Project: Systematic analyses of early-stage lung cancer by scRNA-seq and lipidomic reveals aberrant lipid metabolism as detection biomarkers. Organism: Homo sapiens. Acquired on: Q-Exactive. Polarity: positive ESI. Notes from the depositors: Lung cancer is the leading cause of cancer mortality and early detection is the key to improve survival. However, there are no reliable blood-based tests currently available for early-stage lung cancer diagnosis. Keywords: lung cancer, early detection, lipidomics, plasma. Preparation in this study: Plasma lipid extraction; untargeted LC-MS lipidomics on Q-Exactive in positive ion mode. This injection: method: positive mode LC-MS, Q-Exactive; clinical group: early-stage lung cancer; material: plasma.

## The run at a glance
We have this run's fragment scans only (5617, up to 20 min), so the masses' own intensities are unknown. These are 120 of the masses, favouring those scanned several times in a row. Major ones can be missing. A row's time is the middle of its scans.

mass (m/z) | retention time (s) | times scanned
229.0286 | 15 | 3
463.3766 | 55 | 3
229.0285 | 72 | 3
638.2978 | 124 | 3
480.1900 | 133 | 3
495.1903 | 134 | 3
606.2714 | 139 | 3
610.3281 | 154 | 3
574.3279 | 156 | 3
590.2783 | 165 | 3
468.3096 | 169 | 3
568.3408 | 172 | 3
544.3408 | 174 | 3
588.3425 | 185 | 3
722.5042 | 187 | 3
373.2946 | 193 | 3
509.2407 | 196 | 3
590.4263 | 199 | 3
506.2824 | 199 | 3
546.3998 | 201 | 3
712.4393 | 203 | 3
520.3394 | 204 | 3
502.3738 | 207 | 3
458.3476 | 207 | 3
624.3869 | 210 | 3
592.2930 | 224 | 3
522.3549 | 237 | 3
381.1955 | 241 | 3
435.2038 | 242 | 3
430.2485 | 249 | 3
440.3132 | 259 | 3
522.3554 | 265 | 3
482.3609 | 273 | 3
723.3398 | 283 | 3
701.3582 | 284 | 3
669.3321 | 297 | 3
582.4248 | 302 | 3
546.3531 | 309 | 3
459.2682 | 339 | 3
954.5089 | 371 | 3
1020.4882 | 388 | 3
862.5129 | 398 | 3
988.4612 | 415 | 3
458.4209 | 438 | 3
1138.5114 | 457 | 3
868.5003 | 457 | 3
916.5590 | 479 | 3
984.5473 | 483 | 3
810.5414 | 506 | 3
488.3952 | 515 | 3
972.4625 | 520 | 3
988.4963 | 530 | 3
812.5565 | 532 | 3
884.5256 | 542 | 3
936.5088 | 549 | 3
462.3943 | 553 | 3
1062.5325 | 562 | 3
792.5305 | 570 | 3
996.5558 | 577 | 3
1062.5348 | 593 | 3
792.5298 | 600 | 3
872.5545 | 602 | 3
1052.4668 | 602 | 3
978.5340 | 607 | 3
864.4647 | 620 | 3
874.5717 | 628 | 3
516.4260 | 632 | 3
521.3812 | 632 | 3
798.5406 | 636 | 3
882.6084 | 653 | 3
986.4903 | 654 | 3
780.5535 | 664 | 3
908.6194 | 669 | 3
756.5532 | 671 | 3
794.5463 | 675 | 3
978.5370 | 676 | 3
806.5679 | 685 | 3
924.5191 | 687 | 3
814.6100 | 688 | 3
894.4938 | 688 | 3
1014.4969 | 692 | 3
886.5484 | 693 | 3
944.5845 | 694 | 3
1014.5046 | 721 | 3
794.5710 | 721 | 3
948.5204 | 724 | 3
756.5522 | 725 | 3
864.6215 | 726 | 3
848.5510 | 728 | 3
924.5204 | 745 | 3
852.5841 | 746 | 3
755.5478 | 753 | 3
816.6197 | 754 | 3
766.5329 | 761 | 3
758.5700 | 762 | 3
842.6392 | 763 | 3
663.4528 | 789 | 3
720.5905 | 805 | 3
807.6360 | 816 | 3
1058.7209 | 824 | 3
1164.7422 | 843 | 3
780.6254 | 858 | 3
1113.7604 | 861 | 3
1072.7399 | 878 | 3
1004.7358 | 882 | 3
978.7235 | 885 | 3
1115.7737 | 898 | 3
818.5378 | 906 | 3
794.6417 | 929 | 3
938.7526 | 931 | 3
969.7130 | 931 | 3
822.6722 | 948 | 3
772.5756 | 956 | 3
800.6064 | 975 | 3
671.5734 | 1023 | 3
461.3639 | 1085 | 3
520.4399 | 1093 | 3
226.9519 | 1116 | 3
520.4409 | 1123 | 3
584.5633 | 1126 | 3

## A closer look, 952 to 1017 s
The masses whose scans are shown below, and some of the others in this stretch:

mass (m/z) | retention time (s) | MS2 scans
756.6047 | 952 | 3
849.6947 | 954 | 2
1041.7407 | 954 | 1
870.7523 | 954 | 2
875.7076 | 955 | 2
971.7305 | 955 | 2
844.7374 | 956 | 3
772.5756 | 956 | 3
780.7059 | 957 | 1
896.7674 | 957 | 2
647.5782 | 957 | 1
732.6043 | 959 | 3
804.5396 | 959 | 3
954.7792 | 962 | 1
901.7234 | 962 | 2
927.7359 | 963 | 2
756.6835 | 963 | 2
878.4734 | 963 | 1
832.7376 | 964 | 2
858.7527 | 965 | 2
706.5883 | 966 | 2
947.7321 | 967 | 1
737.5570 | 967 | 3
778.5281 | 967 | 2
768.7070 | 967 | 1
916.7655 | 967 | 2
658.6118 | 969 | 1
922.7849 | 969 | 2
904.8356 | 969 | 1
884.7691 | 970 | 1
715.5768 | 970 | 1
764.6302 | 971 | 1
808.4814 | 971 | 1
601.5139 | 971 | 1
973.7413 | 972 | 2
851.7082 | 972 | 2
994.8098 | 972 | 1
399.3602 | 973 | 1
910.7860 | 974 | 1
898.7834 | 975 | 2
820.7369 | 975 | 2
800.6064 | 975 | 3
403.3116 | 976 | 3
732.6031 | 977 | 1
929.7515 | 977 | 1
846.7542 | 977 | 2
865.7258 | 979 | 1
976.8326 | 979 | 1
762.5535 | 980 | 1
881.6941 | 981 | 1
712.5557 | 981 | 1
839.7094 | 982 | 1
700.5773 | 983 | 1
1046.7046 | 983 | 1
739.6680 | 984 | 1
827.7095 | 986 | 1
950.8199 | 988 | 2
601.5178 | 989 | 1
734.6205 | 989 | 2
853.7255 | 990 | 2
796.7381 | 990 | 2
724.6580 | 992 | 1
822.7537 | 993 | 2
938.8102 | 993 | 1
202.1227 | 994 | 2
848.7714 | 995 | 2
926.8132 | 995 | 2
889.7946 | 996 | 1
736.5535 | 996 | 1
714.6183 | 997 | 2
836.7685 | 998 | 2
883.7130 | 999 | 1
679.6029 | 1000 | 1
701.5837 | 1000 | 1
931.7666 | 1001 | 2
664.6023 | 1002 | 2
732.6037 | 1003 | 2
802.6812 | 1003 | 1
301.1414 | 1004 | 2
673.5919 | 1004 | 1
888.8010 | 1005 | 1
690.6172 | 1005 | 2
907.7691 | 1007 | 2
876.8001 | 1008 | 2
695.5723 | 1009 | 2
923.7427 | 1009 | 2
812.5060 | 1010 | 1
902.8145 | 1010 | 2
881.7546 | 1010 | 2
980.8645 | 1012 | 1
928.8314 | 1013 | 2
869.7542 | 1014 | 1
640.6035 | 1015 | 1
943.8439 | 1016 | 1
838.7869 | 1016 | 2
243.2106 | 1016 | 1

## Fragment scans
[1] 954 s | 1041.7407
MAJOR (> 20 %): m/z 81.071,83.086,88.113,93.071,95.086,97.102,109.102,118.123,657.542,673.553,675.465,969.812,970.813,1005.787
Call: Low-mass fragments fit 118.123 C6H16NO+, 109.102 C8H13+, 97.102 C7H13+, 95.086 C7H11+, 93.071 C7H9+, 88.113 C5H14N+, 83.086 C6H11+, 81.071 C6H9+. No confident formula. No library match.

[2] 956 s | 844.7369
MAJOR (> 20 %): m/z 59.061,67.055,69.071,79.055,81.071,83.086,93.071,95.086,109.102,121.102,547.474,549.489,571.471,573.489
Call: [M+NH4]+ of TG 50:4, C53H94O6 (rule-based lipid annotation).
Annotated peaks: 573.489 C37H65O4+; 571.471 C37H63O4+; 549.489 C35H65O4+; 547.474 C35H63O4+; 121.102 C9H13+; 109.102 C8H13+; 95.086 C7H11+; 93.071 C7H9+; 83.086 C6H11+; 81.071 C6H9+; 79.055 C6H7+; 69.071 C5H9+; 67.055 C5H7+

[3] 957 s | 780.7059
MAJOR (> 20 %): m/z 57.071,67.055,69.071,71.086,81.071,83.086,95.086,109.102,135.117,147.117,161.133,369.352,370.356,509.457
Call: Lipid: TG 45:1 (C48H90O6, [M+NH4]+).
Annotated peaks: 509.457 C32H61O4+; 369.352 C27H45+; 161.133 C12H17+; 147.117 C11H15+; 135.117 C10H15+; 109.102 C8H13+; 95.086 C7H11+; 83.086 C6H11+; 81.071 C6H9+; 71.086 C5H11+; 69.071 C5H9+; 67.055 C5H7+; 57.071 C4H9+

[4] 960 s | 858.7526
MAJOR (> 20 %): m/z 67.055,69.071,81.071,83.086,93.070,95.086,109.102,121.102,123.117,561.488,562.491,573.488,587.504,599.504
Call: [M+NH4]+ of TG 51:4, C54H96O6 (rule-based lipid annotation).
Annotated peaks: 599.504 C39H67O4+; 587.504 C38H67O4+; 573.488 C37H65O4+; 561.488 C36H65O4+; 123.117 C9H15+; 121.102 C9H13+; 109.102 C8H13+; 95.086 C7H11+; 93.070 C7H9+; 83.086 C6H11+; 81.071 C6H9+; 69.071 C5H9+; 67.055 C5H7+

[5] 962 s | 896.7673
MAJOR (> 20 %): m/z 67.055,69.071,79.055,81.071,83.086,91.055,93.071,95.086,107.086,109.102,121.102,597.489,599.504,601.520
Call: triacylglycerol; TG 54:6; C57H98O6; [M+NH4]+.
Annotated peaks: 601.520 C39H69O4+; 599.504 C39H67O4+; 597.489 C39H65O4+; 121.102 C9H13+; 109.102 C8H13+; 107.086 C8H11+; 95.086 C7H11+; 93.071 C7H9+; 91.055 C7H7+; 83.086 C6H11+; 81.071 C6H9+; 79.055 C6H7+; 69.071 C5H9+; 67.055 C5H7+

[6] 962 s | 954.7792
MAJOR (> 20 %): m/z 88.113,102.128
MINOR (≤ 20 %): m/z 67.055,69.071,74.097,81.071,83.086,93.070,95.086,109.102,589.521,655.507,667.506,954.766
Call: Low-mass fragments fit 109.102 C8H13+, 102.128 C6H16N+, 95.086 C7H11+, 93.070 C7H9+, 88.113 C5H14N+, 83.086 C6H11+, 81.071 C6H9+, 74.097 C4H12N+, 69.071 C5H9+, 67.055 C5H7+. No confident formula. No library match.

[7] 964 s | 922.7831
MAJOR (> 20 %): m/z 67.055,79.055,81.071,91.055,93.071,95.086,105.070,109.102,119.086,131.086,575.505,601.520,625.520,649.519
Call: [M+NH4]+ of TG 56:7, C59H100O6 (rule-based lipid annotation).
Annotated peaks: 649.519 C43H69O4+; 625.520 C41H69O4+; 601.520 C39H69O4+; 575.505 C37H67O4+; 131.086 C10H11+; 119.086 C9H11+; 109.102 C8H13+; 105.070 C8H9+; 95.086 C7H11+; 93.071 C7H9+; 91.055 C7H7+; 81.071 C6H9+; 79.055 C6H7+; 67.055 C5H7+

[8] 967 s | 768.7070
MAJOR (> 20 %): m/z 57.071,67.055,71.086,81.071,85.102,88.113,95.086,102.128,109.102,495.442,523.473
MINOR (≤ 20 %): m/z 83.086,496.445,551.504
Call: Ion formula C47H94NO6+; adduct and structure open.
Annotated peaks: 551.504 C35H67O4+; 523.473 C33H63O4+; 495.442 C31H59O4+; 109.102 C8H13+; 95.086 C7H11+; 85.102 C6H13+; 83.086 C6H11+; 81.071 C6H9+; 71.086 C5H11+; 67.055 C5H7+; 57.071 C4H9+

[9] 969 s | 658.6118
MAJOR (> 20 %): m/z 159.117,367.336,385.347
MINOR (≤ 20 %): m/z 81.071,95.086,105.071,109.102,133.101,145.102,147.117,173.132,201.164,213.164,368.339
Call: Ion formula C43H80NO3+; adduct and structure open. Class: Steroids and steroid derivatives.
Annotated peaks: 385.347 C27H45O+; 213.164 C16H21+; 201.164 C15H21+; 173.132 C13H17+; 159.117 C12H15+; 147.117 C11H15+; 145.102 C11H13+; 133.101 C10H13+; 109.102 C8H13+; 105.071 C8H9+; 95.086 C7H11+; 81.071 C6H9+

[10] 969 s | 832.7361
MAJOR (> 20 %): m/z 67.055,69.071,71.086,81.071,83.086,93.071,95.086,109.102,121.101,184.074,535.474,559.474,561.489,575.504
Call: Level 3: TG 49:3 | C52H94O6 | [M+NH4]+.
Annotated peaks: 575.504 C37H67O4+; 561.489 C36H65O4+; 559.474 C36H63O4+; 535.474 C34H63O4+; 121.101 C9H13+; 109.102 C8H13+; 95.086 C7H11+; 93.071 C7H9+; 83.086 C6H11+; 81.071 C6H9+; 71.086 C5H11+; 69.071 C5H9+; 67.055 C5H7+

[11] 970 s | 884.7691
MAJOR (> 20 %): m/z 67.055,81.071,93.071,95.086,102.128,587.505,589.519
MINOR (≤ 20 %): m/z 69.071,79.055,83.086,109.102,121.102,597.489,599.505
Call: Ion formula C56H102NO6+; adduct and structure open. Class: Glycerolipids.
Annotated peaks: 599.505 C39H67O4+; 597.489 C39H65O4+; 589.519 C38H69O4+; 587.505 C38H67O4+; 121.102 C9H13+; 109.102 C8H13+; 95.086 C7H11+; 93.071 C7H9+; 83.086 C6H11+; 81.071 C6H9+; 79.055 C6H7+; 69.071 C5H9+; 67.055 C5H7+

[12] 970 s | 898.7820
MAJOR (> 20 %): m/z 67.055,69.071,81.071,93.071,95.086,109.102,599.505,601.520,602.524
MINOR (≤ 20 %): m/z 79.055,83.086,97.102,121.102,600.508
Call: Lipid: TG 54:5 (C57H100O6, [M+NH4]+).
Annotated peaks: 601.520 C39H69O4+; 599.505 C39H67O4+; 121.102 C9H13+; 109.102 C8H13+; 97.102 C7H13+; 95.086 C7H11+; 93.071 C7H9+; 83.086 C6H11+; 81.071 C6H9+; 79.055 C6H7+; 69.071 C5H9+; 67.055 C5H7+

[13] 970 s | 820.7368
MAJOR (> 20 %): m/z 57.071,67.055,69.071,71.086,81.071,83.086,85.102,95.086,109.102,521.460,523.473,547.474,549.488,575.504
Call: Level 3: TG 48:2 | C51H94O6 | [M+NH4]+.
Annotated peaks: 575.504 C37H67O4+; 549.488 C35H65O4+; 547.474 C35H63O4+; 523.473 C33H63O4+; 521.460 C33H61O4+; 109.102 C8H13+; 95.086 C7H11+; 85.102 C6H13+; 83.086 C6H11+; 81.071 C6H9+; 71.086 C5H11+; 69.071 C5H9+; 67.055 C5H7+; 57.071 C4H9+

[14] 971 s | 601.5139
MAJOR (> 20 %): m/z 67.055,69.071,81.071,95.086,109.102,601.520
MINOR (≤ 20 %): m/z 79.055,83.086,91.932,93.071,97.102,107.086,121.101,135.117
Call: Likely formula C39H70O5 ([M+H-H2O]+, ion C39H69O4+). Class: Glycerolipids.
Annotated peaks: 601.520 C39H69O4+ precursor; 135.117 C10H15+; 121.101 C9H13+; 109.102 C8H13+; 107.086 C8H11+; 97.102 C7H13+; 95.086 C7H11+; 93.071 C7H9+; 83.086 C6H11+; 81.071 C6H9+; 79.055 C6H7+; 69.071 C5H9+; 67.055 C5H7+

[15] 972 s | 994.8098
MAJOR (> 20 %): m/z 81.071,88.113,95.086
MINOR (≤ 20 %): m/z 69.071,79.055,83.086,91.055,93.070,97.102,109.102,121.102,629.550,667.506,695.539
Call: Best ion formula, uncertain: C60H109NNaO8+. This ion alone may not settle the call.
Annotated peaks: 695.539 C40H73NO8+•; 121.102 C9H13+; 109.102 C8H13+; 97.102 C7H13+; 95.086 C7H11+; 93.070 C7H9+; 91.055 C7H7+; 88.113 C5H14N+; 83.086 C6H11+; 81.071 C6H9+; 79.055 C6H7+; 69.071 C5H9+

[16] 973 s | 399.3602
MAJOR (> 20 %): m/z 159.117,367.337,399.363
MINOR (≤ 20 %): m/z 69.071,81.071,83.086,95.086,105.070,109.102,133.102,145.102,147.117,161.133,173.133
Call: Ion formula C28H47O+; adduct and structure open. Class: Steroids and steroid derivatives.
Annotated peaks: 399.363 C28H47O+ precursor; 367.337 C27H43+; 173.133 C13H17+; 161.133 C12H17+; 159.117 C12H15+; 147.117 C11H15+; 145.102 C11H13+; 133.102 C10H13+; 109.102 C8H13+; 105.070 C8H9+; 95.086 C7H11+; 83.086 C6H11+; 81.071 C6H9+; 69.071 C5H9+

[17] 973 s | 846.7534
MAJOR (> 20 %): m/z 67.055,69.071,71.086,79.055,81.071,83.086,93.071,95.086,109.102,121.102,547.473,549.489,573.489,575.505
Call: [M+NH4]+ of TG 50:3, C53H96O6 (rule-based lipid annotation).
Annotated peaks: 575.505 C37H67O4+; 573.489 C37H65O4+; 549.489 C35H65O4+; 547.473 C35H63O4+; 121.102 C9H13+; 109.102 C8H13+; 95.086 C7H11+; 93.071 C7H9+; 83.086 C6H11+; 81.071 C6H9+; 79.055 C6H7+; 71.086 C5H11+; 69.071 C5H9+; 67.055 C5H7+

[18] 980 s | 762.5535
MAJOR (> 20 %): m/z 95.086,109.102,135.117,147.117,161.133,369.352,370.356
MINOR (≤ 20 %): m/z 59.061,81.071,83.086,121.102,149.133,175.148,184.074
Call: Low-mass fragments fit 161.133 C12H17+, 149.133 C11H17+, 147.117 C11H15+, 135.117 C10H15+, 121.102 C9H13+, 109.102 C8H13+, 95.086 C7H11+, 83.086 C6H11+, 81.071 C6H9+, 59.061 C2H7N2+. No confident formula. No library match.

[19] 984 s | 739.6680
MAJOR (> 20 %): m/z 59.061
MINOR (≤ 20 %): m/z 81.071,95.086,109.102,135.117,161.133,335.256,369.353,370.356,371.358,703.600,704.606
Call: Low-mass fragments fit 95.086 C7H11+, 81.071 C6H9+, 59.061 C2H7N2+. No confident formula. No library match.

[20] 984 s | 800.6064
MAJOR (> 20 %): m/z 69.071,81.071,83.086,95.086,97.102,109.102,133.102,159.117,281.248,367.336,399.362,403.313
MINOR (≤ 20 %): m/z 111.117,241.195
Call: Low-mass fragments fit 159.117 C12H15+, 133.102 C10H13+, 111.117 C8H15+, 109.102 C8H13+, 97.102 C7H13+, 95.086 C7H11+, 83.086 C6H11+, 81.071 C6H9+, 69.071 C5H9+. No confident formula. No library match.

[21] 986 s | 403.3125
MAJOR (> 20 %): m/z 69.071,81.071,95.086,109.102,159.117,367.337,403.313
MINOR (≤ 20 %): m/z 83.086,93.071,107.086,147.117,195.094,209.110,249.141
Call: Precursor loses HCl to 367.337. Low-mass fragments fit 159.117 C12H15+, 147.117 C11H15+, 109.102 C8H13+, 107.086 C8H11+, 95.086 C7H11+, 93.071 C7H9+, 83.086 C6H11+, 81.071 C6H9+, 69.071 C5H9+. No confident formula. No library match.

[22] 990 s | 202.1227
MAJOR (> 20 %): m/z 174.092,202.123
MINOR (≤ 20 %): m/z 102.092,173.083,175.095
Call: [M+H]+ of C13H15NO; best candidate, uncertain: 6-ethoxy-2,4-dimethylquinoline, CCOc1ccc2nc(C)cc(C)c2c1.
Annotated peaks: 202.123 C13H16NO+ precursor; 174.092 C11H12NO+; 102.092 C5H12NO+
Structure candidates for C13H15NO [M+H]+, most likely first: 6-ethoxy-2,4-dimethylquinoline, CCOc1ccc2nc(C)cc(C)c2c1 66%; not listed 34%

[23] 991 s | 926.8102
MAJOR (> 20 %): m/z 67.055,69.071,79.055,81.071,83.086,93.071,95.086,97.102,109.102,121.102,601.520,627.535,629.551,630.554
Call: Likely formula C59H104O6 ([M+NH4]+, ion C59H108NO6+).
Annotated peaks: 629.551 C41H73O4+; 627.535 C41H71O4+; 601.520 C39H69O4+; 121.102 C9H13+; 109.102 C8H13+; 97.102 C7H13+; 95.086 C7H11+; 93.071 C7H9+; 83.086 C6H11+; 81.071 C6H9+; 79.055 C6H7+; 69.071 C5H9+; 67.055 C5H7+

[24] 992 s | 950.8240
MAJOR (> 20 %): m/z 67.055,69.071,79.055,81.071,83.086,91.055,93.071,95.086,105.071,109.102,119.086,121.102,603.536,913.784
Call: Best ion formula, uncertain: C61H108NO6+.
Annotated peaks: 603.536 C39H71O4+; 121.102 C9H13+; 119.086 C9H11+; 109.102 C8H13+; 105.071 C8H9+; 95.086 C7H11+; 93.071 C7H9+; 91.055 C7H7+; 83.086 C6H11+; 81.071 C6H9+; 79.055 C6H7+; 69.071 C5H9+; 67.055 C5H7+

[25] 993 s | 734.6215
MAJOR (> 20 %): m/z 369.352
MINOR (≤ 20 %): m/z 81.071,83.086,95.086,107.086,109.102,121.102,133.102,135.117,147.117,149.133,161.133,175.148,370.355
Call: Low-mass fragments fit 161.133 C12H17+, 149.133 C11H17+, 147.117 C11H15+, 135.117 C10H15+, 133.102 C10H13+, 121.102 C9H13+, 109.102 C8H13+, 107.086 C8H11+, 95.086 C7H11+, 83.086 C6H11+, 81.071 C6H9+. No confident formula. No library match.

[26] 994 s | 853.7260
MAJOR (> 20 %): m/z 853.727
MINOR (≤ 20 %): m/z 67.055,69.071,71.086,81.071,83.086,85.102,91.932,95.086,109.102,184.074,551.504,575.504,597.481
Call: Low-mass fragments fit 109.102 C8H13+, 95.086 C7H11+, 85.102 C6H13+, 83.086 C6H11+, 81.071 C6H9+, 71.086 C5H11+, 69.071 C5H9+, 67.055 C5H7+. No confident formula. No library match.

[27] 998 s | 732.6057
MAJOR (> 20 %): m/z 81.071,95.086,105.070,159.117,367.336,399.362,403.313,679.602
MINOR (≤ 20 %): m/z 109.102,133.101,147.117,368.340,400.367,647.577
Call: Low-mass fragments fit 159.117 C12H15+, 133.101 C10H13+, 109.102 C8H13+, 105.070 C8H9+, 95.086 C7H11+, 81.071 C6H9+. No confident formula. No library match.

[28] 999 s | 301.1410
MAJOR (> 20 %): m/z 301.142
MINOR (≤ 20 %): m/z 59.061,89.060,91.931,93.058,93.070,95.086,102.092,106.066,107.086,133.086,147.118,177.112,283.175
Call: Best ion formula, uncertain: C16H22NaO4+. A better scan would help confirm this.

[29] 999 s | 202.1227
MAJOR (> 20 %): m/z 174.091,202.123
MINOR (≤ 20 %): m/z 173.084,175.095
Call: [M+H]+ of C13H15NO; best candidate, uncertain: 6-ethoxy-2,4-dimethylquinoline, CCOc1ccc2nc(C)cc(C)c2c1.
Annotated peaks: 202.123 C13H16NO+ precursor; 174.091 C11H12NO+
Structure candidates for C13H15NO [M+H]+, most likely first: 6-ethoxy-2,4-dimethylquinoline, CCOc1ccc2nc(C)cc(C)c2c1 66%; not listed 34%

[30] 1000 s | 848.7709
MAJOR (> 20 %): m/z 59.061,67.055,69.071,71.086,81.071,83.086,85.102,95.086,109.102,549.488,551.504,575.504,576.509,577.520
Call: triacylglycerol; TG 50:2; C53H98O6; [M+NH4]+.
Annotated peaks: 577.520 C37H69O4+; 575.504 C37H67O4+; 551.504 C35H67O4+; 549.488 C35H65O4+; 109.102 C8H13+; 95.086 C7H11+; 85.102 C6H13+; 83.086 C6H11+; 81.071 C6H9+; 71.086 C5H11+; 69.071 C5H9+; 67.055 C5H7+

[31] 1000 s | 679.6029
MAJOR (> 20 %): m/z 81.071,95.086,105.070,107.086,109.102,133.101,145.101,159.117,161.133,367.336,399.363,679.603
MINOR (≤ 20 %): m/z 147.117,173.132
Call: Ion formula C46H79O3+; adduct and structure open. This ion alone may not settle the call.
Annotated peaks: 679.603 C46H79O3+ precursor; 399.363 C28H47O+; 367.336 C27H43+; 173.132 C13H17+; 161.133 C12H17+; 159.117 C12H15+; 147.117 C11H15+; 145.101 C11H13+; 133.101 C10H13+; 109.102 C8H13+; 107.086 C8H11+; 105.070 C8H9+; 95.086 C7H11+; 81.071 C6H9+

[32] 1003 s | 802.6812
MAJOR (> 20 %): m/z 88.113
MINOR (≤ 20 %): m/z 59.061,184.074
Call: Tentatively the lipid SM 40:2;O2 (C45H89N2O6P, [M+NH4]+).
Annotated peaks: 88.113 C5H14N+; 59.061 C2H7N2+

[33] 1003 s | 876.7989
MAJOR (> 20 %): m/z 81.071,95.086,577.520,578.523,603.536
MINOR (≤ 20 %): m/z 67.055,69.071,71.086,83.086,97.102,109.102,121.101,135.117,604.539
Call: [M+NH4]+ of TG 52:2, C55H102O6 (rule-based lipid annotation).
Annotated peaks: 603.536 C39H71O4+; 577.520 C37H69O4+; 135.117 C10H15+; 121.101 C9H13+; 109.102 C8H13+; 97.102 C7H13+; 95.086 C7H11+; 83.086 C6H11+; 81.071 C6H9+; 71.086 C5H11+; 69.071 C5H9+; 67.055 C5H7+

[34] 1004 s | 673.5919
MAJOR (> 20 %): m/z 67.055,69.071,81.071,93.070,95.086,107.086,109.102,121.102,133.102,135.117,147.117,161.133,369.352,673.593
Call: Likely the lipid CE 20:4 (C47H76O2, [M+H]+).
Annotated peaks: 673.593 C47H77O2+ precursor; 369.352 C27H45+; 161.133 C12H17+; 147.117 C11H15+; 135.117 C10H15+; 133.102 C10H13+; 121.102 C9H13+; 109.102 C8H13+; 107.086 C8H11+; 95.086 C7H11+; 93.070 C7H9+; 81.071 C6H9+; 69.071 C5H9+; 67.055 C5H7+

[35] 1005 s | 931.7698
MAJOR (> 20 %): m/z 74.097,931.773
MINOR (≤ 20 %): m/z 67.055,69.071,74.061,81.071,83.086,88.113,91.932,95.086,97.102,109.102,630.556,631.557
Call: Best ion formula, uncertain: C59H104NaO6+.

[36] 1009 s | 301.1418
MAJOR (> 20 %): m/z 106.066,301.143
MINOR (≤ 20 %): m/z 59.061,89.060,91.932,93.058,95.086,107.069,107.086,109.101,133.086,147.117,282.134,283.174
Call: Best ion formula, uncertain: C16H22NaO4+. A better scan would help confirm this.

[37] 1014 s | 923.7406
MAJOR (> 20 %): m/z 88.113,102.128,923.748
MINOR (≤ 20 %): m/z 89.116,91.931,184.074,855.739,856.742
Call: Best ion formula, uncertain: C57H104KO6+. This ion alone may not settle the call. Some main peaks are unassigned, so the spectrum may be mixed.

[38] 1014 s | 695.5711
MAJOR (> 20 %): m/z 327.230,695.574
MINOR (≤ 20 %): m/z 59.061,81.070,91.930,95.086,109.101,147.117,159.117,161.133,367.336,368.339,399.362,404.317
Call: Elutes with scan 34, and the two masses fit one molecule, C47H76O2, as [M+H]+ there and [M+Na]+ here. Tentatively the lipid CE 20:4 (C47H76O2, [M+Na]+).
Annotated peaks: 695.574 C47H76NaO2+ precursor; 327.230 C20H32NaO2+; 161.133 C12H17+; 159.117 C12H15+; 147.117 C11H15+; 109.101 C8H13+; 95.086 C7H11+; 81.070 C6H9+

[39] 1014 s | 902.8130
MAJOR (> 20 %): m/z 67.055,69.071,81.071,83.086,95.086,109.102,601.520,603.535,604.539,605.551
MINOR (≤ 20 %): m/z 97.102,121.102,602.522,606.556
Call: triacylglycerol; TG 54:3; C57H104O6; [M+NH4]+.
Annotated peaks: 605.551 C39H73O4+; 603.535 C39H71O4+; 601.520 C39H69O4+; 121.102 C9H13+; 109.102 C8H13+; 97.102 C7H13+; 95.086 C7H11+; 83.086 C6H11+; 81.071 C6H9+; 69.071 C5H9+; 67.055 C5H7+

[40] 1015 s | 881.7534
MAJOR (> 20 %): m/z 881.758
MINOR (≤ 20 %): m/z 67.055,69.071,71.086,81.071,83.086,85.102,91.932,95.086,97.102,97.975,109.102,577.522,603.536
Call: Elutes with scan 33, and the two masses fit one molecule, C55H102O6, as [M+NH4]+ there and [M+Na]+ here. So this ion is probably C55H102NaO6+.
Annotated peaks: 881.758 C55H102NaO6+ precursor; 109.102 C8H13+; 97.102 C7H13+; 95.086 C7H11+; 85.102 C6H13+; 83.086 C6H11+; 81.071 C6H9+; 71.086 C5H11+; 69.071 C5H9+; 67.055 C5H7+

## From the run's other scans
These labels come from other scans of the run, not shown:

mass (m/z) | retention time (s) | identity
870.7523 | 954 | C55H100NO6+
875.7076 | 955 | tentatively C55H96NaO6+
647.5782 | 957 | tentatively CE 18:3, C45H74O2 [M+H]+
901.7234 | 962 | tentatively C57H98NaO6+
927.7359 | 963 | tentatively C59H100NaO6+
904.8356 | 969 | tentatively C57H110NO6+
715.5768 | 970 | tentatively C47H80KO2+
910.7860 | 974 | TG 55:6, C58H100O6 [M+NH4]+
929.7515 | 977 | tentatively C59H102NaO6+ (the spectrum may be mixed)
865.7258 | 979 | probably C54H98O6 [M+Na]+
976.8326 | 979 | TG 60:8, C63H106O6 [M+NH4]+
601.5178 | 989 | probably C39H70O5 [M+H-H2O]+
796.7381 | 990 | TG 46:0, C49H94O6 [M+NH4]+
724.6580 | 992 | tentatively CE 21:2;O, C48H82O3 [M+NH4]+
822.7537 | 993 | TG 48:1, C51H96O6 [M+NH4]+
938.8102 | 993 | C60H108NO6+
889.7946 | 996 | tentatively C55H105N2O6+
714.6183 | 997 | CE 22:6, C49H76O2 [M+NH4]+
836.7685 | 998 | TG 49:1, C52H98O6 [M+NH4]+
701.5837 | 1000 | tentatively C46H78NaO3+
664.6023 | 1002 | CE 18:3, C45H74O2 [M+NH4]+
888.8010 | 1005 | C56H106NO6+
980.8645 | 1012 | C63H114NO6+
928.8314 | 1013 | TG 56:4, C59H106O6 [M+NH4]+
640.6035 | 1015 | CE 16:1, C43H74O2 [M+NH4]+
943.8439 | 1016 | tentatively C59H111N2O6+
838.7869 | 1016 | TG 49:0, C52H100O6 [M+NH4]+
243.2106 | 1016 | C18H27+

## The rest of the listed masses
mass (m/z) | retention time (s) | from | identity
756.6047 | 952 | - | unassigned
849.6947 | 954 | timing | probably [M+Na]+ of the molecule that gives 844.7374 (TG 50:4)
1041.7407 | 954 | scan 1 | unassigned
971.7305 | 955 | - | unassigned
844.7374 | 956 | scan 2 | TG 50:4, C53H94O6 [M+NH4]+
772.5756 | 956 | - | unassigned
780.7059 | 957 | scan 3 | TG 45:1, C48H90O6 [M+NH4]+
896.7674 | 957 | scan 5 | TG 54:6, C57H98O6 [M+NH4]+
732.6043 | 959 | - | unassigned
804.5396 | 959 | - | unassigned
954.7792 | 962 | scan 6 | unassigned
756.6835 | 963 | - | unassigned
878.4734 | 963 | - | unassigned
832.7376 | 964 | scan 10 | TG 49:3, C52H94O6 [M+NH4]+
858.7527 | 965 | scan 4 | TG 51:4, C54H96O6 [M+NH4]+
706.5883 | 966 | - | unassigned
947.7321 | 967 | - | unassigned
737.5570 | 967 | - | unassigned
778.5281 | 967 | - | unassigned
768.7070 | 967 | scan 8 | C47H94NO6+
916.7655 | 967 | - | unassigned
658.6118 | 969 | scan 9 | C43H80NO3+
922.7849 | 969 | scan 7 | TG 56:7, C59H100O6 [M+NH4]+
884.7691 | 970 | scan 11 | C56H102NO6+
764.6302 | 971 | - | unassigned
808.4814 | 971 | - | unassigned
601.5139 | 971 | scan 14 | probably C39H70O5 [M+H-H2O]+
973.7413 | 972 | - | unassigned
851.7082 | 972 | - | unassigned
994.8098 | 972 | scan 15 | tentatively C60H109NNaO8+
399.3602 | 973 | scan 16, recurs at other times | C28H47O+ (perhaps background, or a peak's tail)
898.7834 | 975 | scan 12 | TG 54:5, C57H100O6 [M+NH4]+
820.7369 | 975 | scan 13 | TG 48:2, C51H94O6 [M+NH4]+
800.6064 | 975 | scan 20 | unassigned
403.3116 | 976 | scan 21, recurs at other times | unassigned (perhaps background, or a peak's tail)
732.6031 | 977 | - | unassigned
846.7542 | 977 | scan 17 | TG 50:3, C53H96O6 [M+NH4]+
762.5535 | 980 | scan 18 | unassigned
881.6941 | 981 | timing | probably [M+K]+ of the molecule that gives 865.7258 (C54H98O6)
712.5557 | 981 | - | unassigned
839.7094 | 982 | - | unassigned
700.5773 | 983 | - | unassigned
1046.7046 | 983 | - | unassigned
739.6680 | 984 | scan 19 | unassigned
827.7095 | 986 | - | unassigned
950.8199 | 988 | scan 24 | tentatively C61H108NO6+
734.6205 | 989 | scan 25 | unassigned
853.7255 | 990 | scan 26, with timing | probably [M+Na]+ of the molecule that gives 848.7714 (TG 50:2)
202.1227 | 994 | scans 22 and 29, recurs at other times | tentatively 6-ethoxy-2,4-dimethylquinoline, C13H15NO [M+H]+ (perhaps background, or a peak's tail)
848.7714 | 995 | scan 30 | TG 50:2, C53H98O6 [M+NH4]+
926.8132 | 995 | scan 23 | probably C59H104O6 [M+NH4]+
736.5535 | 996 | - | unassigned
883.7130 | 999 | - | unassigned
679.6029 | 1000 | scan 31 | probably C46H79O3+
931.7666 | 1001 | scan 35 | tentatively C59H104NaO6+
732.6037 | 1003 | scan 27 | unassigned
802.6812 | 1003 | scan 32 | tentatively SM 40:2;O2, C45H89N2O6P [M+NH4]+
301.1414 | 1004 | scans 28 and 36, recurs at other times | tentatively C16H22NaO4+ (perhaps background, or a peak's tail)
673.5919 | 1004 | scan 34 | likely CE 20:4, C47H76O2 [M+H]+
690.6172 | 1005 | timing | probably [M+NH4]+ of the molecule that gives 673.5919 (likely CE 20:4)
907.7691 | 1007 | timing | probably [M+Na]+ of the molecule that gives 902.8145 (TG 54:3)
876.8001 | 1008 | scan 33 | TG 52:2, C55H102O6 [M+NH4]+
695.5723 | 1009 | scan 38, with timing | probably [M+Na]+ of the molecule that gives 673.5919 (likely CE 20:4)
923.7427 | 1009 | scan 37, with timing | probably [M+K]+ of the molecule that gives 902.8145 (TG 54:3)
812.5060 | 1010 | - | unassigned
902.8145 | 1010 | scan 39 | TG 54:3, C57H104O6 [M+NH4]+
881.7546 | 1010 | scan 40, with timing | probably [M+Na]+ of the molecule that gives 876.8001 (TG 52:2)
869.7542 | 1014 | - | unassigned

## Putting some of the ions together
- At 956 s, 2 masses probably come from one molecule, TG 50:4 (C53H94O6): 844.7374 [M+NH4]+ and 849.6947 [M+Na]+.
- At 979 s, 2 masses probably come from one molecule, C54H98O6: 865.7258 [M+Na]+ and 881.6941 [M+K]+.
- At 995 s, 2 masses probably come from one molecule, TG 50:2 (C53H98O6): 848.7714 [M+NH4]+ and 853.7255 [M+Na]+.
- At 1004 s, 3 masses probably come from one molecule, likely CE 20:4 (C47H76O2): 673.5919 [M+H]+, 695.5723 [M+Na]+ and 690.6172 [M+NH4]+.
- At 1008 s, 2 masses probably come from one molecule, TG 52:2 (C55H102O6): 876.8001 [M+NH4]+ and 881.7546 [M+Na]+.
- At 1010 s, 3 masses probably come from one molecule, TG 54:3 (C57H104O6): 902.8145 [M+NH4]+, 907.7691 [M+Na]+ and 923.7427 [M+K]+.